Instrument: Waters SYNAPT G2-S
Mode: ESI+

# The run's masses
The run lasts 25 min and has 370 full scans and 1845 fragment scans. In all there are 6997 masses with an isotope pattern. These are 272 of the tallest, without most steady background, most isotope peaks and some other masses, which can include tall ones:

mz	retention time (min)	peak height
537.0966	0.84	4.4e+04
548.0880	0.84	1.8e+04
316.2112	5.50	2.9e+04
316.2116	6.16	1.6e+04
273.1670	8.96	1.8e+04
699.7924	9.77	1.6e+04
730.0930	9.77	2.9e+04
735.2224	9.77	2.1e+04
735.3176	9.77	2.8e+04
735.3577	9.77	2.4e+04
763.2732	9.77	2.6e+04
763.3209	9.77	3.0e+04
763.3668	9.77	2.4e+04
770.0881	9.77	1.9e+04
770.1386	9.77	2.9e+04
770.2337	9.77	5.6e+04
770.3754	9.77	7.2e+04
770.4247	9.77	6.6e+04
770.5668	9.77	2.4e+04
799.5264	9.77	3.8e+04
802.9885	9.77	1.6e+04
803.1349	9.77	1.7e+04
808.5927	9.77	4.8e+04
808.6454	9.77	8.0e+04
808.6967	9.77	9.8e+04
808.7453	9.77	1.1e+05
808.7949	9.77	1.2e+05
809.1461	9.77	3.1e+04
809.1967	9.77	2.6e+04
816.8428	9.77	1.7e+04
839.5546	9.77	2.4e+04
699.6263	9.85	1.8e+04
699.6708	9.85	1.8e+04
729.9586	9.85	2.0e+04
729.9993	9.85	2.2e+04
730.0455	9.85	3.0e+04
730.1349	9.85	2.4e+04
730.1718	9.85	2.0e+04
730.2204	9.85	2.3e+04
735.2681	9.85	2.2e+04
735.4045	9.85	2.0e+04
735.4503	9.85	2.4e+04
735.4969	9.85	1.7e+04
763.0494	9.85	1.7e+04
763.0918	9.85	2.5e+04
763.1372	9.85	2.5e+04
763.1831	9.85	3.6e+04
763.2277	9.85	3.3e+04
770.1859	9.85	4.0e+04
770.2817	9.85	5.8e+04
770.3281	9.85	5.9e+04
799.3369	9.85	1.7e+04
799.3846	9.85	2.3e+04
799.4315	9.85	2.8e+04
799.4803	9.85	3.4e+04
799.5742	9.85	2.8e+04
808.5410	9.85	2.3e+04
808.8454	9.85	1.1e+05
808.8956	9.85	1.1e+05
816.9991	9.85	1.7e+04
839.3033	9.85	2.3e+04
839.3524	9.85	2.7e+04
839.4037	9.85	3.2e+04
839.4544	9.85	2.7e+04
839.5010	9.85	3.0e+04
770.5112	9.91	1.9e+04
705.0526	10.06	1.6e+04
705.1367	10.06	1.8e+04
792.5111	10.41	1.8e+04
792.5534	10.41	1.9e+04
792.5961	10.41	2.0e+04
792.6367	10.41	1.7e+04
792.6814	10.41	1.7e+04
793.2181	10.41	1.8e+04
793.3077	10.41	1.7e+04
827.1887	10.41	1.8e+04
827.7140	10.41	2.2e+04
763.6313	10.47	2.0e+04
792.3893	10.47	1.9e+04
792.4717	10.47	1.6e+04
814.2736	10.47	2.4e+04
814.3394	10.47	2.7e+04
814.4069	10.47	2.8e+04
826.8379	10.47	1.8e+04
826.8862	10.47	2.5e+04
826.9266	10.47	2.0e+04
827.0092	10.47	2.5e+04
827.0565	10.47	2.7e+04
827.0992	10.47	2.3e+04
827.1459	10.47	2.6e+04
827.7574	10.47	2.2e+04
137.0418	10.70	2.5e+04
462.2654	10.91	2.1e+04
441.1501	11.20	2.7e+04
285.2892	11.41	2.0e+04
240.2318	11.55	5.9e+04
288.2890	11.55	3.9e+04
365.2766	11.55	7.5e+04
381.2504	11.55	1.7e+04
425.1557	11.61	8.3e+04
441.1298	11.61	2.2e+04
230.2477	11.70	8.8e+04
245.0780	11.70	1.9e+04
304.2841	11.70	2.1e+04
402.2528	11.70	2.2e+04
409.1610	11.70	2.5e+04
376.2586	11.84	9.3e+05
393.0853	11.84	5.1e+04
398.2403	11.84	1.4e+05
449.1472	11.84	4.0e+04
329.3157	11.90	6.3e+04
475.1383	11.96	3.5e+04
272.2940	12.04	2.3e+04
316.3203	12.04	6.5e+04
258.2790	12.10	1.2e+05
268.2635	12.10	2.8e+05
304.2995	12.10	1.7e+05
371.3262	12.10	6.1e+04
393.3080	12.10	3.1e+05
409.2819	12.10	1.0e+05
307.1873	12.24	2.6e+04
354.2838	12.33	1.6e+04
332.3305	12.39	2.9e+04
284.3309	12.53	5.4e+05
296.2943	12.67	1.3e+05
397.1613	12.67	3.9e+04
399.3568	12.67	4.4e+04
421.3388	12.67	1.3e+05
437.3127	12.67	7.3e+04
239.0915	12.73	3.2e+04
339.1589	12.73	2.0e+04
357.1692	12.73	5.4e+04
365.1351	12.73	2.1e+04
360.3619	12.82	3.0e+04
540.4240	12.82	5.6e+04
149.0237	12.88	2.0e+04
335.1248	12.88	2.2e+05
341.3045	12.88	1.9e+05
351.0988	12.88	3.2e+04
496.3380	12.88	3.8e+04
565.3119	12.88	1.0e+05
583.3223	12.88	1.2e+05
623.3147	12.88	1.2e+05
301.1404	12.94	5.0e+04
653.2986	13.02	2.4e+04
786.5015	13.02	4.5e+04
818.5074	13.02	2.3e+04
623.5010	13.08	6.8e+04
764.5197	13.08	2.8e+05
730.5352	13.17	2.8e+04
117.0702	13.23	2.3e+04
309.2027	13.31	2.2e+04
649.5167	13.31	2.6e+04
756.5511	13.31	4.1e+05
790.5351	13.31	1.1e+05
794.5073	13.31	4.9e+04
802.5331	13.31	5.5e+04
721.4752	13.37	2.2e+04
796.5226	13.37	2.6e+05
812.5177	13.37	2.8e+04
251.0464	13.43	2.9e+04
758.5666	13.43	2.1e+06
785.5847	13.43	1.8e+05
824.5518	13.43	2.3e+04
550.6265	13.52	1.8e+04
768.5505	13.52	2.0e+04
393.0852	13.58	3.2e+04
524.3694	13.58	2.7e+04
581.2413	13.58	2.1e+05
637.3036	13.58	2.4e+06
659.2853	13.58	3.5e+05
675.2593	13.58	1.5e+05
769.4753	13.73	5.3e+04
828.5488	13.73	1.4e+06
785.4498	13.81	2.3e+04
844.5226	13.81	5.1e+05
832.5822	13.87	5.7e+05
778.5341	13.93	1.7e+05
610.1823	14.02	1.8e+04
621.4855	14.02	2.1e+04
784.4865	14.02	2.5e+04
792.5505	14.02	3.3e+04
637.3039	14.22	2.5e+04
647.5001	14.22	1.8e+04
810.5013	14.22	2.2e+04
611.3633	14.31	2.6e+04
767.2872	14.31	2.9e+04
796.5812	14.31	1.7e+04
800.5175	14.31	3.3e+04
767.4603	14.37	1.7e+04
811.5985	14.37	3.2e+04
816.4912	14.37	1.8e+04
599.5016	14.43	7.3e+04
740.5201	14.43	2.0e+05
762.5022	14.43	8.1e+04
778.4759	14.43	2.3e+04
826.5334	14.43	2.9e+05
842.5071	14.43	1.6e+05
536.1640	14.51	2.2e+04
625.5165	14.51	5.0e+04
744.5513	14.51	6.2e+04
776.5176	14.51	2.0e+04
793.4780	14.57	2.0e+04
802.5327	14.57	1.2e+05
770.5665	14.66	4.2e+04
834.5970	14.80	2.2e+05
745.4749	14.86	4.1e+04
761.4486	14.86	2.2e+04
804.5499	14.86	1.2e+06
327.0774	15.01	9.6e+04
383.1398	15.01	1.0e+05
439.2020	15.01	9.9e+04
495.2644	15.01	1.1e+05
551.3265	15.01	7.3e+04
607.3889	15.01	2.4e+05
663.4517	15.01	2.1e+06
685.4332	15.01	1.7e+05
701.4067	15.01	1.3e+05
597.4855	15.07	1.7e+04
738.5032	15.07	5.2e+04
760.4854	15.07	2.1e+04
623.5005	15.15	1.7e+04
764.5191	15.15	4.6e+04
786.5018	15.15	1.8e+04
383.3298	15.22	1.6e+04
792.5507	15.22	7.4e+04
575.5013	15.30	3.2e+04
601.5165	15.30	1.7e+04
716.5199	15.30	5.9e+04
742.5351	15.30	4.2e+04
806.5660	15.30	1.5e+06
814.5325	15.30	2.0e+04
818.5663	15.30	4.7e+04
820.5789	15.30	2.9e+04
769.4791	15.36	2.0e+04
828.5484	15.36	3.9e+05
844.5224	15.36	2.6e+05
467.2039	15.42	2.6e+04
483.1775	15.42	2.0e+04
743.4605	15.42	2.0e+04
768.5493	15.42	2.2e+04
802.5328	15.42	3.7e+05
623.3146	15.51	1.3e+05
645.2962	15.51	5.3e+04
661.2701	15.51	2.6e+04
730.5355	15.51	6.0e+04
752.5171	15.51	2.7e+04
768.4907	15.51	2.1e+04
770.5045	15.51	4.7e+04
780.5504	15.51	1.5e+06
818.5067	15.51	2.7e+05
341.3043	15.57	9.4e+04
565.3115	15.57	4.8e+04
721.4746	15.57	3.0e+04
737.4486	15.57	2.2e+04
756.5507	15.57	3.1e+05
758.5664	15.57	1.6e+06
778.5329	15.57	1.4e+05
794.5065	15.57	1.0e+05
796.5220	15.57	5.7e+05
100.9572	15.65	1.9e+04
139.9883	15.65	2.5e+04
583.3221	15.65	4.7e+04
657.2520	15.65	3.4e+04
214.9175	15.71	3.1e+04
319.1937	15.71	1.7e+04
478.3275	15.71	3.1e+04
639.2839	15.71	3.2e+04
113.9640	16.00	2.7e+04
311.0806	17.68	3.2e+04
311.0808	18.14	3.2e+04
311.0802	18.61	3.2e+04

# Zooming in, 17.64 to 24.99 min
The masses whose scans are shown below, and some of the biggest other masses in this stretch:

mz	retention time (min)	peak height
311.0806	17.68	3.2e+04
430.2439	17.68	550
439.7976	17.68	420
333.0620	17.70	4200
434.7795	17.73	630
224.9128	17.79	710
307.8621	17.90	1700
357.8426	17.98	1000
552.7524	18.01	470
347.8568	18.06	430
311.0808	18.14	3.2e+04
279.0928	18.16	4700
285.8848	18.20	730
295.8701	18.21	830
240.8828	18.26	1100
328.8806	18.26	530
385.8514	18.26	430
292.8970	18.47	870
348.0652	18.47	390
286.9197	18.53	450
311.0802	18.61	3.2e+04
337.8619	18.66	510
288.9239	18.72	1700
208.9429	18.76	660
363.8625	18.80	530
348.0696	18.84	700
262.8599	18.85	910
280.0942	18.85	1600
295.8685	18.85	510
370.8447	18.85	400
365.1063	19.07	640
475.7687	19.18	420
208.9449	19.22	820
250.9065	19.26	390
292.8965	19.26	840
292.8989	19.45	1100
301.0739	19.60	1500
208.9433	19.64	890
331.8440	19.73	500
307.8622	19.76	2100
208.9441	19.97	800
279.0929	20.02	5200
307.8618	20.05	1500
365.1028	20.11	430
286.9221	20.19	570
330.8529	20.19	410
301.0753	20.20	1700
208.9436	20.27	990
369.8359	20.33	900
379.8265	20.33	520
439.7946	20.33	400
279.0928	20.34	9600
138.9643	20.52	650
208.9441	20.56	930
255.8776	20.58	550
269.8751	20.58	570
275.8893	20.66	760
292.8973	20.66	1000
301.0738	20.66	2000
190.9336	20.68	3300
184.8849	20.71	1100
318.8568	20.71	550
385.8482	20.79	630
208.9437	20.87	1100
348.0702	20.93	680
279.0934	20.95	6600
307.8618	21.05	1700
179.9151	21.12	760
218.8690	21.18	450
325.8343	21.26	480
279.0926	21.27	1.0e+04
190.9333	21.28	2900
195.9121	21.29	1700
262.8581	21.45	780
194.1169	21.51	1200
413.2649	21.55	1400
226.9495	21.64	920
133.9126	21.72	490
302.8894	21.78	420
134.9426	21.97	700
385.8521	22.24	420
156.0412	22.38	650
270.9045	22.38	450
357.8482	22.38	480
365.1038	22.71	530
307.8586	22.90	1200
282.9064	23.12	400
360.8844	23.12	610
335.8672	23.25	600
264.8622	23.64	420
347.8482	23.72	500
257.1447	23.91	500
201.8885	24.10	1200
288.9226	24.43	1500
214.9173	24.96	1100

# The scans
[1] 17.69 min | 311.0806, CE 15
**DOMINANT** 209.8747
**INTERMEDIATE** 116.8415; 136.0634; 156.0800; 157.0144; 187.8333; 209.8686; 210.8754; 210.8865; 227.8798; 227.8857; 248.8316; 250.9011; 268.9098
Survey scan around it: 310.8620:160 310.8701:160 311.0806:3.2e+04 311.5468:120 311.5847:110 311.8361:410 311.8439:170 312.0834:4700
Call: Tentative composition C12H15N4O4S+. A better scan would help confirm this. Some main peaks are unassigned, so the spectrum may be mixed.

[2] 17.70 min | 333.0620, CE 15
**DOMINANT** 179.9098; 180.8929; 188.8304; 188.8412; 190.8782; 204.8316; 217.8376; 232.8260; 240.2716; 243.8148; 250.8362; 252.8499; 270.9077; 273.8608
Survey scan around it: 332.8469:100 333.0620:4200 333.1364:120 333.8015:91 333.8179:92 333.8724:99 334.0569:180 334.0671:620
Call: Tentative composition C12H14N4NaO4S+. This ion alone may not settle the call. Some main peaks are unassigned, so the spectrum may be mixed.

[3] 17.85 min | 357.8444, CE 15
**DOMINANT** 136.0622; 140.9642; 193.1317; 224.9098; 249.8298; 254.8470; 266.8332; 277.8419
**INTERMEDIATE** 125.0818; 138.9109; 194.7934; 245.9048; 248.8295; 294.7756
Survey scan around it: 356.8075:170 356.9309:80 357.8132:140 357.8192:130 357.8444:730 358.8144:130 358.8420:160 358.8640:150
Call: Unknown. The spectrum may be mixed.

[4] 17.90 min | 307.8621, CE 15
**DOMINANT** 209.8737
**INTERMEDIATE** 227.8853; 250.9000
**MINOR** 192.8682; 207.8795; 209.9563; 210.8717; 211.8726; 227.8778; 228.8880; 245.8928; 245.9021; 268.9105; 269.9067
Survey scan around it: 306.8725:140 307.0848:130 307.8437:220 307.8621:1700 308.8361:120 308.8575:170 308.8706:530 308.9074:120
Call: Likely inorganic or metal-containing ion. Confidence 0.80.

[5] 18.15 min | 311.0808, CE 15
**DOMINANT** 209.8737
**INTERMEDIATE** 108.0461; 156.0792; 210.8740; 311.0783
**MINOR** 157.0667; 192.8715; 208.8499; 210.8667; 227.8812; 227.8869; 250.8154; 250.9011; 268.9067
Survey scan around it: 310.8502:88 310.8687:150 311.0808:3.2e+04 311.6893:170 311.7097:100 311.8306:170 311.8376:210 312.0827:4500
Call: Tentative composition C12H15N4O4S+. A better scan would help confirm this. Some main peaks are unassigned, so the spectrum may be mixed.

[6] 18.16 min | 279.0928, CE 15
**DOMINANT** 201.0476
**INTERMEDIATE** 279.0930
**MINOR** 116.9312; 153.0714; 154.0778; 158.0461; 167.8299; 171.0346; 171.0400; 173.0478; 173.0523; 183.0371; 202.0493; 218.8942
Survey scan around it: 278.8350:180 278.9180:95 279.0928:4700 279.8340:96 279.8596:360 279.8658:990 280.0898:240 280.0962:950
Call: [M+H]+ of C18H15OP: Triphenylphosphine oxide, O=P(c1ccccc1)(c1ccccc1)c1ccccc1. Confidence 0.93. Class: Benzene and substituted derivatives. A better scan would help confirm this.
Peaks: 279.0930 C18H16OP+ precursor | 201.0476 C12H10OP+ from *P(=O)(c1ccccc1)c1ccccc1
Candidates for C18H15OP [M+H]+, with the chance of each: Triphenylphosphine oxide, O=P(c1ccccc1)(c1ccccc1)c1ccccc1, p=93% | none of these, p=7%

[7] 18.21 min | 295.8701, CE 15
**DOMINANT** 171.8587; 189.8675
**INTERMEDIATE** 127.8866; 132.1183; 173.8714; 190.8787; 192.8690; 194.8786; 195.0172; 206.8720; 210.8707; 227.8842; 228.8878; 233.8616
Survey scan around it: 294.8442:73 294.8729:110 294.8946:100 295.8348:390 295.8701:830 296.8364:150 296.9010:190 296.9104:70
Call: Unassigned. The spectrum may be mixed.

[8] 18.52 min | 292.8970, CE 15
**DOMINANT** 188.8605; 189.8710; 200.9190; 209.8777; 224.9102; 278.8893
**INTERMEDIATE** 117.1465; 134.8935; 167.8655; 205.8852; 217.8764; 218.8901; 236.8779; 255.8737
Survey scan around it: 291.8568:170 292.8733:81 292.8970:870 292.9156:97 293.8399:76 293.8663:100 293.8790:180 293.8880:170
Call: Tentative composition C9H4BrNaO3P+. Some main peaks are unassigned, so the spectrum may be mixed.

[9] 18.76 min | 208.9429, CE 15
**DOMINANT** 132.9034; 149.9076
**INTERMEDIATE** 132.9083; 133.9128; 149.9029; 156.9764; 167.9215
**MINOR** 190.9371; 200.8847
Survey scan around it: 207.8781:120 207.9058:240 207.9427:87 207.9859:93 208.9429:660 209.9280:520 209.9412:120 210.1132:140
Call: Likely inorganic or metal-containing ion. Confidence 0.80.

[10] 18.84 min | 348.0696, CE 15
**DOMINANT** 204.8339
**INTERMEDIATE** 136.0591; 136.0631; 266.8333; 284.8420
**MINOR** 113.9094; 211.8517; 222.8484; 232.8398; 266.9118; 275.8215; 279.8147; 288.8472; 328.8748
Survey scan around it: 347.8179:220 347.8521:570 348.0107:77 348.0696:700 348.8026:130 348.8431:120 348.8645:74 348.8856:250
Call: Tentative composition C10H15N5O7P+. A better scan would help confirm this. Some main peaks are unassigned, so the spectrum may be mixed. The spectrum may be mixed.

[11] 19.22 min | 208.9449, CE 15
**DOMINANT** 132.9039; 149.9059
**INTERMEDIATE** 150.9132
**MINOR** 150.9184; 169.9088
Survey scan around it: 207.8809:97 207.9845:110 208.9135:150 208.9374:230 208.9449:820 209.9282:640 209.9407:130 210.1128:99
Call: Likely inorganic or metal-containing ion. Confidence 0.80. The spectrum may be mixed.

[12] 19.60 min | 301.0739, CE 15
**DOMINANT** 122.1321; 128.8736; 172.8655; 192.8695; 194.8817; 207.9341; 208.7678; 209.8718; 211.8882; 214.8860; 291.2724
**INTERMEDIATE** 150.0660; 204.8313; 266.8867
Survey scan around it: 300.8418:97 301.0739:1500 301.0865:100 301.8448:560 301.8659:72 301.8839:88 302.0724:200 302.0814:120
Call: Tentative composition C18H15NaOP+. This ion alone may not settle the call. Some main peaks are unassigned, so the spectrum may be mixed.

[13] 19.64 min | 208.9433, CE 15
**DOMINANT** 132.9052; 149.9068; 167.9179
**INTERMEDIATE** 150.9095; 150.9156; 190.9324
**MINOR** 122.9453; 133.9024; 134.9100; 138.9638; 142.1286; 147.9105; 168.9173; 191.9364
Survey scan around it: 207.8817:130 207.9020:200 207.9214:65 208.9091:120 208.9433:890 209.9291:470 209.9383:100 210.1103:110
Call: Likely inorganic or metal-containing ion. Confidence 0.80.

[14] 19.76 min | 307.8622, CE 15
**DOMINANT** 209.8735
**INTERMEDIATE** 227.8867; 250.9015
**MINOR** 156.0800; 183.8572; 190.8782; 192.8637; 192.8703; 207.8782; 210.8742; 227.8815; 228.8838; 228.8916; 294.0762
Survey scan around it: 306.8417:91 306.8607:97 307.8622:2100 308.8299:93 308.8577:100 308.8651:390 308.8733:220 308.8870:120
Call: Likely inorganic or metal-containing ion. Confidence 0.80.

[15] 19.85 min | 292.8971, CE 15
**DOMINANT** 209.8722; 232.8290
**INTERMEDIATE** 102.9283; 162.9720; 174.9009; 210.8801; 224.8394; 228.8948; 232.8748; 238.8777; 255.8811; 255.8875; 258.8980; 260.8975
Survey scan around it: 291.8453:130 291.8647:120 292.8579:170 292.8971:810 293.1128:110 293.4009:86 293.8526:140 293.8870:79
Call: Unassigned. The spectrum may be mixed.

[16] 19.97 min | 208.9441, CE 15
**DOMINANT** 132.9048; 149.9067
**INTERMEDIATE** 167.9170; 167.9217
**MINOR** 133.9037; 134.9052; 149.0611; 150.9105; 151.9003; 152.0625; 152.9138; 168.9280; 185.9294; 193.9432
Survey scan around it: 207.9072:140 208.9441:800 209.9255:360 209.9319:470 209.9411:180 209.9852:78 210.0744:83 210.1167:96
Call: Likely inorganic or metal-containing ion. Confidence 0.80.

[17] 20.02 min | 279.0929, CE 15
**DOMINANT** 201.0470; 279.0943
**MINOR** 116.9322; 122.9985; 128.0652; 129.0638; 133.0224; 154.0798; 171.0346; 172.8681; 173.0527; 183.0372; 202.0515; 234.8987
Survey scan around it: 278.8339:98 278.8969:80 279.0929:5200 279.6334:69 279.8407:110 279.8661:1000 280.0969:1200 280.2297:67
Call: [M+H]+ of C18H15OP, probably Triphenylphosphine oxide, O=P(c1ccccc1)(c1ccccc1)c1ccccc1. Confidence 0.88. Class: Benzene and substituted derivatives. A better scan would help confirm this.
Peaks: 279.0943 C18H16OP+ precursor | 201.0470 C12H10OP+ from *P(=O)(c1ccccc1)c1ccccc1
Candidates for C18H15OP [M+H]+, with the chance of each: Triphenylphosphine oxide, O=P(c1ccccc1)(c1ccccc1)c1ccccc1, p=88% | none of these, p=12%

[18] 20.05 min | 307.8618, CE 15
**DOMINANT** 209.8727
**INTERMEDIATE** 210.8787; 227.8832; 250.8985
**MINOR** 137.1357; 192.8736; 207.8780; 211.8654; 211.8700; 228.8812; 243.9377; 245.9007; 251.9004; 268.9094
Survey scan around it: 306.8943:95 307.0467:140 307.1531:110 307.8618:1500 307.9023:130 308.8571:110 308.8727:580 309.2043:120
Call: Likely inorganic or metal-containing ion. Confidence 0.80.

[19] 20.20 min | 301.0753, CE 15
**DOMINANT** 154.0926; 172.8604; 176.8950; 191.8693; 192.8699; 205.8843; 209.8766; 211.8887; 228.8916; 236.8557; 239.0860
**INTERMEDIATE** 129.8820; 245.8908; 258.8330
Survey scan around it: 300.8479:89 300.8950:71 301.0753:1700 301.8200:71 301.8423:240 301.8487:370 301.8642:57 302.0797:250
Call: The ion is C18H15NaOP+. This ion alone may not settle the call. Some main peaks are unassigned, so the spectrum may be mixed.

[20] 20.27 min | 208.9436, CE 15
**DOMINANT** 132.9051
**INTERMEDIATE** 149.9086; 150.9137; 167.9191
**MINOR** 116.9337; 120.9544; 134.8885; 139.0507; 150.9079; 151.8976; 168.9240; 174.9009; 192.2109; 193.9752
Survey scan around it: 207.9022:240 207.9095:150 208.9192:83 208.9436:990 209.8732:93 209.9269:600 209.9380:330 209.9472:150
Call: Likely inorganic or metal-containing ion. Confidence 0.80.

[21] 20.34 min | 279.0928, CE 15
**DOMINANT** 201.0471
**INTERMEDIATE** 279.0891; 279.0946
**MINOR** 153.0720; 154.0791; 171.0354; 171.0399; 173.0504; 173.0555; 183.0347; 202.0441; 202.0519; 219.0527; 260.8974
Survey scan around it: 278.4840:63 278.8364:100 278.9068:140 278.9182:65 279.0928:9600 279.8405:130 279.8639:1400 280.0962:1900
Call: [M+H]+ of C18H15OP; best candidate, uncertain: Triphenylphosphine oxide, O=P(c1ccccc1)(c1ccccc1)c1ccccc1. Confidence 0.52. Class: Benzene and substituted derivatives. A better scan would help confirm this.
Peaks: 279.0946 C18H16OP+ precursor | 201.0471 C12H10OP+ loss of C6H6
Candidates for C18H15OP [M+H]+, with the chance of each: Triphenylphosphine oxide, O=P(c1ccccc1)(c1ccccc1)c1ccccc1, p=52% | none of these, p=48%

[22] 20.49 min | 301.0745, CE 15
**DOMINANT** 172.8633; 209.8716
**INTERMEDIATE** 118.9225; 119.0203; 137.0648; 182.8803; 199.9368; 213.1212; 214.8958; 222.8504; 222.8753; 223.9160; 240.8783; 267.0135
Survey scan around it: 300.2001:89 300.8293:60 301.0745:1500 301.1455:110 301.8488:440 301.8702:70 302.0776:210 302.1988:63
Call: The ion is C18H15NaOP+. This ion alone may not settle the call. Some main peaks are unassigned, so the spectrum may be mixed.

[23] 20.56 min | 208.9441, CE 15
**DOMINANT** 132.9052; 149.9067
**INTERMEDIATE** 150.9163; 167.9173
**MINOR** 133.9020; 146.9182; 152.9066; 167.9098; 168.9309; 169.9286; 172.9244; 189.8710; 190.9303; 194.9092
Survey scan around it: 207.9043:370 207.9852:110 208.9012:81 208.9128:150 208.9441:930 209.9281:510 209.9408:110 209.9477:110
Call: Likely inorganic or metal-containing ion. Confidence 0.80. The spectrum may be mixed.

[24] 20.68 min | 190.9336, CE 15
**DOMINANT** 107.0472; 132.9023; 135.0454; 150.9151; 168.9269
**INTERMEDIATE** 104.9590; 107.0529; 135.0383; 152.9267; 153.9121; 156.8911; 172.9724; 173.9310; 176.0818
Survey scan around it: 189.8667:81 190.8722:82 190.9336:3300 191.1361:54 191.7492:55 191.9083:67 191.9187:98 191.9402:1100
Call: Likely inorganic or metal-containing ion. A better scan would help confirm this. Confidence 0.78.

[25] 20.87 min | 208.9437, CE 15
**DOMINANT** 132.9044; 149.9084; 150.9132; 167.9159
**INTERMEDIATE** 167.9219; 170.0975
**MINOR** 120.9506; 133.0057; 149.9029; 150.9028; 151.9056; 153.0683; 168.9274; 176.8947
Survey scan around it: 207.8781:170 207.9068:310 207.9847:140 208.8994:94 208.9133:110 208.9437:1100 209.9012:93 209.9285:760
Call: Likely inorganic or metal-containing ion. A better scan would help confirm this. Confidence 0.78.

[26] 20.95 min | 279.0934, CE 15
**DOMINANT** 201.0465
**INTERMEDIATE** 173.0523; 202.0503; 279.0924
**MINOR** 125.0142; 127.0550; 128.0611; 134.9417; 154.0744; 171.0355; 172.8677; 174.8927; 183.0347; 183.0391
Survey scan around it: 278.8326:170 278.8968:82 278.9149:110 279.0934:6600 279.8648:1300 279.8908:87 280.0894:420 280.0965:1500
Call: [M+H]+ of C18H15OP; best candidate, uncertain: Triphenylphosphine oxide, O=P(c1ccccc1)(c1ccccc1)c1ccccc1. Confidence 0.67. Class: Benzene and substituted derivatives. A better scan would help confirm this.
Peaks: 279.0924 C18H16OP+ precursor | 201.0465 C12H10OP+ loss of C6H6
Candidates for C18H15OP [M+H]+, with the chance of each: Triphenylphosphine oxide, O=P(c1ccccc1)(c1ccccc1)c1ccccc1, p=67% | none of these, p=33%

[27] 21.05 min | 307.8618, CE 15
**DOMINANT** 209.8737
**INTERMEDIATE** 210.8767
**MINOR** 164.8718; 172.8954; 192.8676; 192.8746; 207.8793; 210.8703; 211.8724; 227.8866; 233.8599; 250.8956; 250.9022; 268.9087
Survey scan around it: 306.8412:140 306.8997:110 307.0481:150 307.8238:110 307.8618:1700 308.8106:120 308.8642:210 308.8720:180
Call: Likely inorganic or metal-containing ion. Confidence 0.80.

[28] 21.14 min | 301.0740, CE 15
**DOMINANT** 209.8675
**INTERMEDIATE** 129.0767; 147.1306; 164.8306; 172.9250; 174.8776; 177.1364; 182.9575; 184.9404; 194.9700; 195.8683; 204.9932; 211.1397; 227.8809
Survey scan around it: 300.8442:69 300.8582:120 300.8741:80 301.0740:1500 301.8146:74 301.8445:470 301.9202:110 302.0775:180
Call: Tentative composition C18H15NaOP+. This ion alone may not settle the call. Some main peaks are unassigned, so the spectrum may be mixed.

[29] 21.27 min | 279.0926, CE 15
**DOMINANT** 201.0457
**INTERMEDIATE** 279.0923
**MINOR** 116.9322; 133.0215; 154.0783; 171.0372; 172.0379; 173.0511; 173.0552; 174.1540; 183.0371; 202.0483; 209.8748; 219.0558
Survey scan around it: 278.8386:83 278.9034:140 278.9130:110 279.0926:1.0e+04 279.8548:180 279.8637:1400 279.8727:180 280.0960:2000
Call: [M+H]+ of C18H15OP; best candidate, uncertain: Triphenylphosphine oxide, O=P(c1ccccc1)(c1ccccc1)c1ccccc1. Confidence 0.58. Class: Benzene and substituted derivatives. A better scan would help confirm this.
Peaks: 279.0923 C18H16OP+ precursor | 201.0457 C12H10OP+ loss of C6H6
Candidates for C18H15OP [M+H]+, with the chance of each: Triphenylphosphine oxide, O=P(c1ccccc1)(c1ccccc1)c1ccccc1, p=58% | none of these, p=42%

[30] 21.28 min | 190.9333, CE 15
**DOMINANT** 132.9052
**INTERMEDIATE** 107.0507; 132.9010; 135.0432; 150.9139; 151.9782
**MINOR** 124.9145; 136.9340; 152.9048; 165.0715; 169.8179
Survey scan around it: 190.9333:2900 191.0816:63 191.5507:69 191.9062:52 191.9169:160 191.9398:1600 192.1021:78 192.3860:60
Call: Likely inorganic or metal-containing ion. Confidence 0.80.

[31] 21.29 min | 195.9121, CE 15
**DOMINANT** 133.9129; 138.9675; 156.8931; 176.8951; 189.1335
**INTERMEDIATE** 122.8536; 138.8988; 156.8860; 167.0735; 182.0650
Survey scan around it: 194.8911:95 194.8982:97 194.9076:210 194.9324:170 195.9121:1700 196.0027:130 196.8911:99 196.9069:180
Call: Tentative composition C6HCl2KN+. A better scan would help confirm this. Some main peaks are unassigned, so the spectrum may be mixed.

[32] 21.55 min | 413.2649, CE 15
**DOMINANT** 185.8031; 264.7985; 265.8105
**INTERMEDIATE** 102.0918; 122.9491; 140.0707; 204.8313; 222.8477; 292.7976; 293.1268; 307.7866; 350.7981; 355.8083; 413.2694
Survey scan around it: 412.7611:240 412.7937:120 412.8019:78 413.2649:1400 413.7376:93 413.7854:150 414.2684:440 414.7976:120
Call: No confident match or formula. The spectrum may be mixed.

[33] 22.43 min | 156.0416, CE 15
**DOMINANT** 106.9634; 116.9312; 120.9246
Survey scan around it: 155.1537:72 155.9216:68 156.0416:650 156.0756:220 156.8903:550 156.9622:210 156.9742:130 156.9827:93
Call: Tentative composition C3H11NO4P+. Some main peaks are unassigned, so the spectrum may be mixed.

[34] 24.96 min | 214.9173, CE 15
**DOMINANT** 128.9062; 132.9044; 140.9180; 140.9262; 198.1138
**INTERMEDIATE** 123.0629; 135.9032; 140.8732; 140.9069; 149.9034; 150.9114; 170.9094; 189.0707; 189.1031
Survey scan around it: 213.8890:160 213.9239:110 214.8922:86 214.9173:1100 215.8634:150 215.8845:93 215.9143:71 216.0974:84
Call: Neutral losses: C2H2O3 to 140.9180.

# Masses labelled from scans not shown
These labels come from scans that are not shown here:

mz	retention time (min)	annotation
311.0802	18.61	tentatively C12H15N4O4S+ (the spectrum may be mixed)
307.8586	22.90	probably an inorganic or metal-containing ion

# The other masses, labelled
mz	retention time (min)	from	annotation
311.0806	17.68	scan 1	tentatively C12H15N4O4S+ (the spectrum may be mixed)
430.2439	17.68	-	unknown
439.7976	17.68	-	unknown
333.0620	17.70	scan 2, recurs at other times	tentatively C12H14N4NaO4S+ (the spectrum may be mixed) (perhaps background, or a peak's tail)
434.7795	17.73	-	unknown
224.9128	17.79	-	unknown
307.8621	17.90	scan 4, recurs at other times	probably an inorganic or metal-containing ion (perhaps background, or a peak's tail)
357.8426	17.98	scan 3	unknown
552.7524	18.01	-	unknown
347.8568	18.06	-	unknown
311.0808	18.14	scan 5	tentatively C12H15N4O4S+ (the spectrum may be mixed)
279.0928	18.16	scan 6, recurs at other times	likely Triphenylphosphine oxide, C18H15OP [M+H]+, usually a lab contaminant (perhaps background, or a peak's tail)
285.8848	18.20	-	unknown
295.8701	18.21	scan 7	unknown
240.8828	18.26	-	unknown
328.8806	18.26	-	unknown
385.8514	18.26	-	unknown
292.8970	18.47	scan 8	tentatively C9H4BrNaO3P+ (the spectrum may be mixed)
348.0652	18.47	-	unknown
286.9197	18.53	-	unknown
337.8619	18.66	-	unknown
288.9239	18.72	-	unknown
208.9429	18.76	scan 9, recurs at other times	probably an inorganic or metal-containing ion (perhaps background, or a peak's tail)
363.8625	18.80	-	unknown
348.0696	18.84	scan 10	tentatively C10H15N5O7P+ (the spectrum may be mixed)
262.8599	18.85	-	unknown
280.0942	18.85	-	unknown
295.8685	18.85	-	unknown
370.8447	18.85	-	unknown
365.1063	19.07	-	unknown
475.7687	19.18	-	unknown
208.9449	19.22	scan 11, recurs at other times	probably an inorganic or metal-containing ion (perhaps background, or a peak's tail)
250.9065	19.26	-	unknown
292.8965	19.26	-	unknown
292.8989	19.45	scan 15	unknown
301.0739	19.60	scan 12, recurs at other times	tentatively C18H15NaOP+ (the spectrum may be mixed) (perhaps background, or a peak's tail)
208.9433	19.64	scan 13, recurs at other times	probably an inorganic or metal-containing ion (perhaps background, or a peak's tail)
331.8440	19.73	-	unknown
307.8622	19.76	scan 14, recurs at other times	probably an inorganic or metal-containing ion (perhaps background, or a peak's tail)
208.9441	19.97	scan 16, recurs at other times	probably an inorganic or metal-containing ion (perhaps background, or a peak's tail)
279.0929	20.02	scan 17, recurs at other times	likely Triphenylphosphine oxide, C18H15OP [M+H]+, usually a lab contaminant (perhaps background, or a peak's tail)
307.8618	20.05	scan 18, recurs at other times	probably an inorganic or metal-containing ion (perhaps background, or a peak's tail)
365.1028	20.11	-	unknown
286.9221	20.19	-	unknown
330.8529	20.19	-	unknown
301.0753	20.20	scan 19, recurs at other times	probably C18H15NaOP+ (the spectrum may be mixed) (perhaps background, or a peak's tail)
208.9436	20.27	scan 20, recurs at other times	probably an inorganic or metal-containing ion (perhaps background, or a peak's tail)
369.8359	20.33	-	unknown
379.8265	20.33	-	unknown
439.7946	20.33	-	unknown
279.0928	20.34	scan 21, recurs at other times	tentatively Triphenylphosphine oxide, C18H15OP [M+H]+, usually a lab contaminant (perhaps background, or a peak's tail)
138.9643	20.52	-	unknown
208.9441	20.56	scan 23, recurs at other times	probably an inorganic or metal-containing ion (perhaps background, or a peak's tail)
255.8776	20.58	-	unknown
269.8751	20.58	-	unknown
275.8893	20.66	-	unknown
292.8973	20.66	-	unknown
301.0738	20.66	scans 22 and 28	probably C18H15NaOP+ (the spectrum may be mixed)
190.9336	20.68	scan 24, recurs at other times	probably an inorganic or metal-containing ion (perhaps background, or a peak's tail)
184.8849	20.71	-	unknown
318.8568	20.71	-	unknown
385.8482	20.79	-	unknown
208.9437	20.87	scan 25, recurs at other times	probably an inorganic or metal-containing ion (perhaps background, or a peak's tail)
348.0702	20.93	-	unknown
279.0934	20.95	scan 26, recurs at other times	tentatively Triphenylphosphine oxide, C18H15OP [M+H]+, usually a lab contaminant (perhaps background, or a peak's tail)
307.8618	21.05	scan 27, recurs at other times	probably an inorganic or metal-containing ion (perhaps background, or a peak's tail)
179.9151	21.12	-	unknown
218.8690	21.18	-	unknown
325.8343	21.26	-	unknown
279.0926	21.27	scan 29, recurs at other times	tentatively Triphenylphosphine oxide, C18H15OP [M+H]+, usually a lab contaminant (perhaps background, or a peak's tail)
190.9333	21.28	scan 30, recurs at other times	probably an inorganic or metal-containing ion (perhaps background, or a peak's tail)
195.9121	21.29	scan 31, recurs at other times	tentatively C6HCl2KN+ (the spectrum may be mixed) (perhaps background, or a peak's tail)
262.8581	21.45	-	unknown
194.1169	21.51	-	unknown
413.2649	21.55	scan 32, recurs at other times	unknown (perhaps background, or a peak's tail)
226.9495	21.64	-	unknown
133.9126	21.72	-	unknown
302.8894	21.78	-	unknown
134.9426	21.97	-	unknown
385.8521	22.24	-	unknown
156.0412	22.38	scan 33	tentatively C3H11NO4P+ (the spectrum may be mixed)
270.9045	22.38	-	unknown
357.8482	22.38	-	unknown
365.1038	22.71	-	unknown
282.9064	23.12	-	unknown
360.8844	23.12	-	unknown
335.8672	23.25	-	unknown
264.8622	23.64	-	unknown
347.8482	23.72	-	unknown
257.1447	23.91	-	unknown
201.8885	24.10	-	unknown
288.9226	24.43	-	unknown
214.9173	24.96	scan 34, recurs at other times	unknown (perhaps background, or a peak's tail)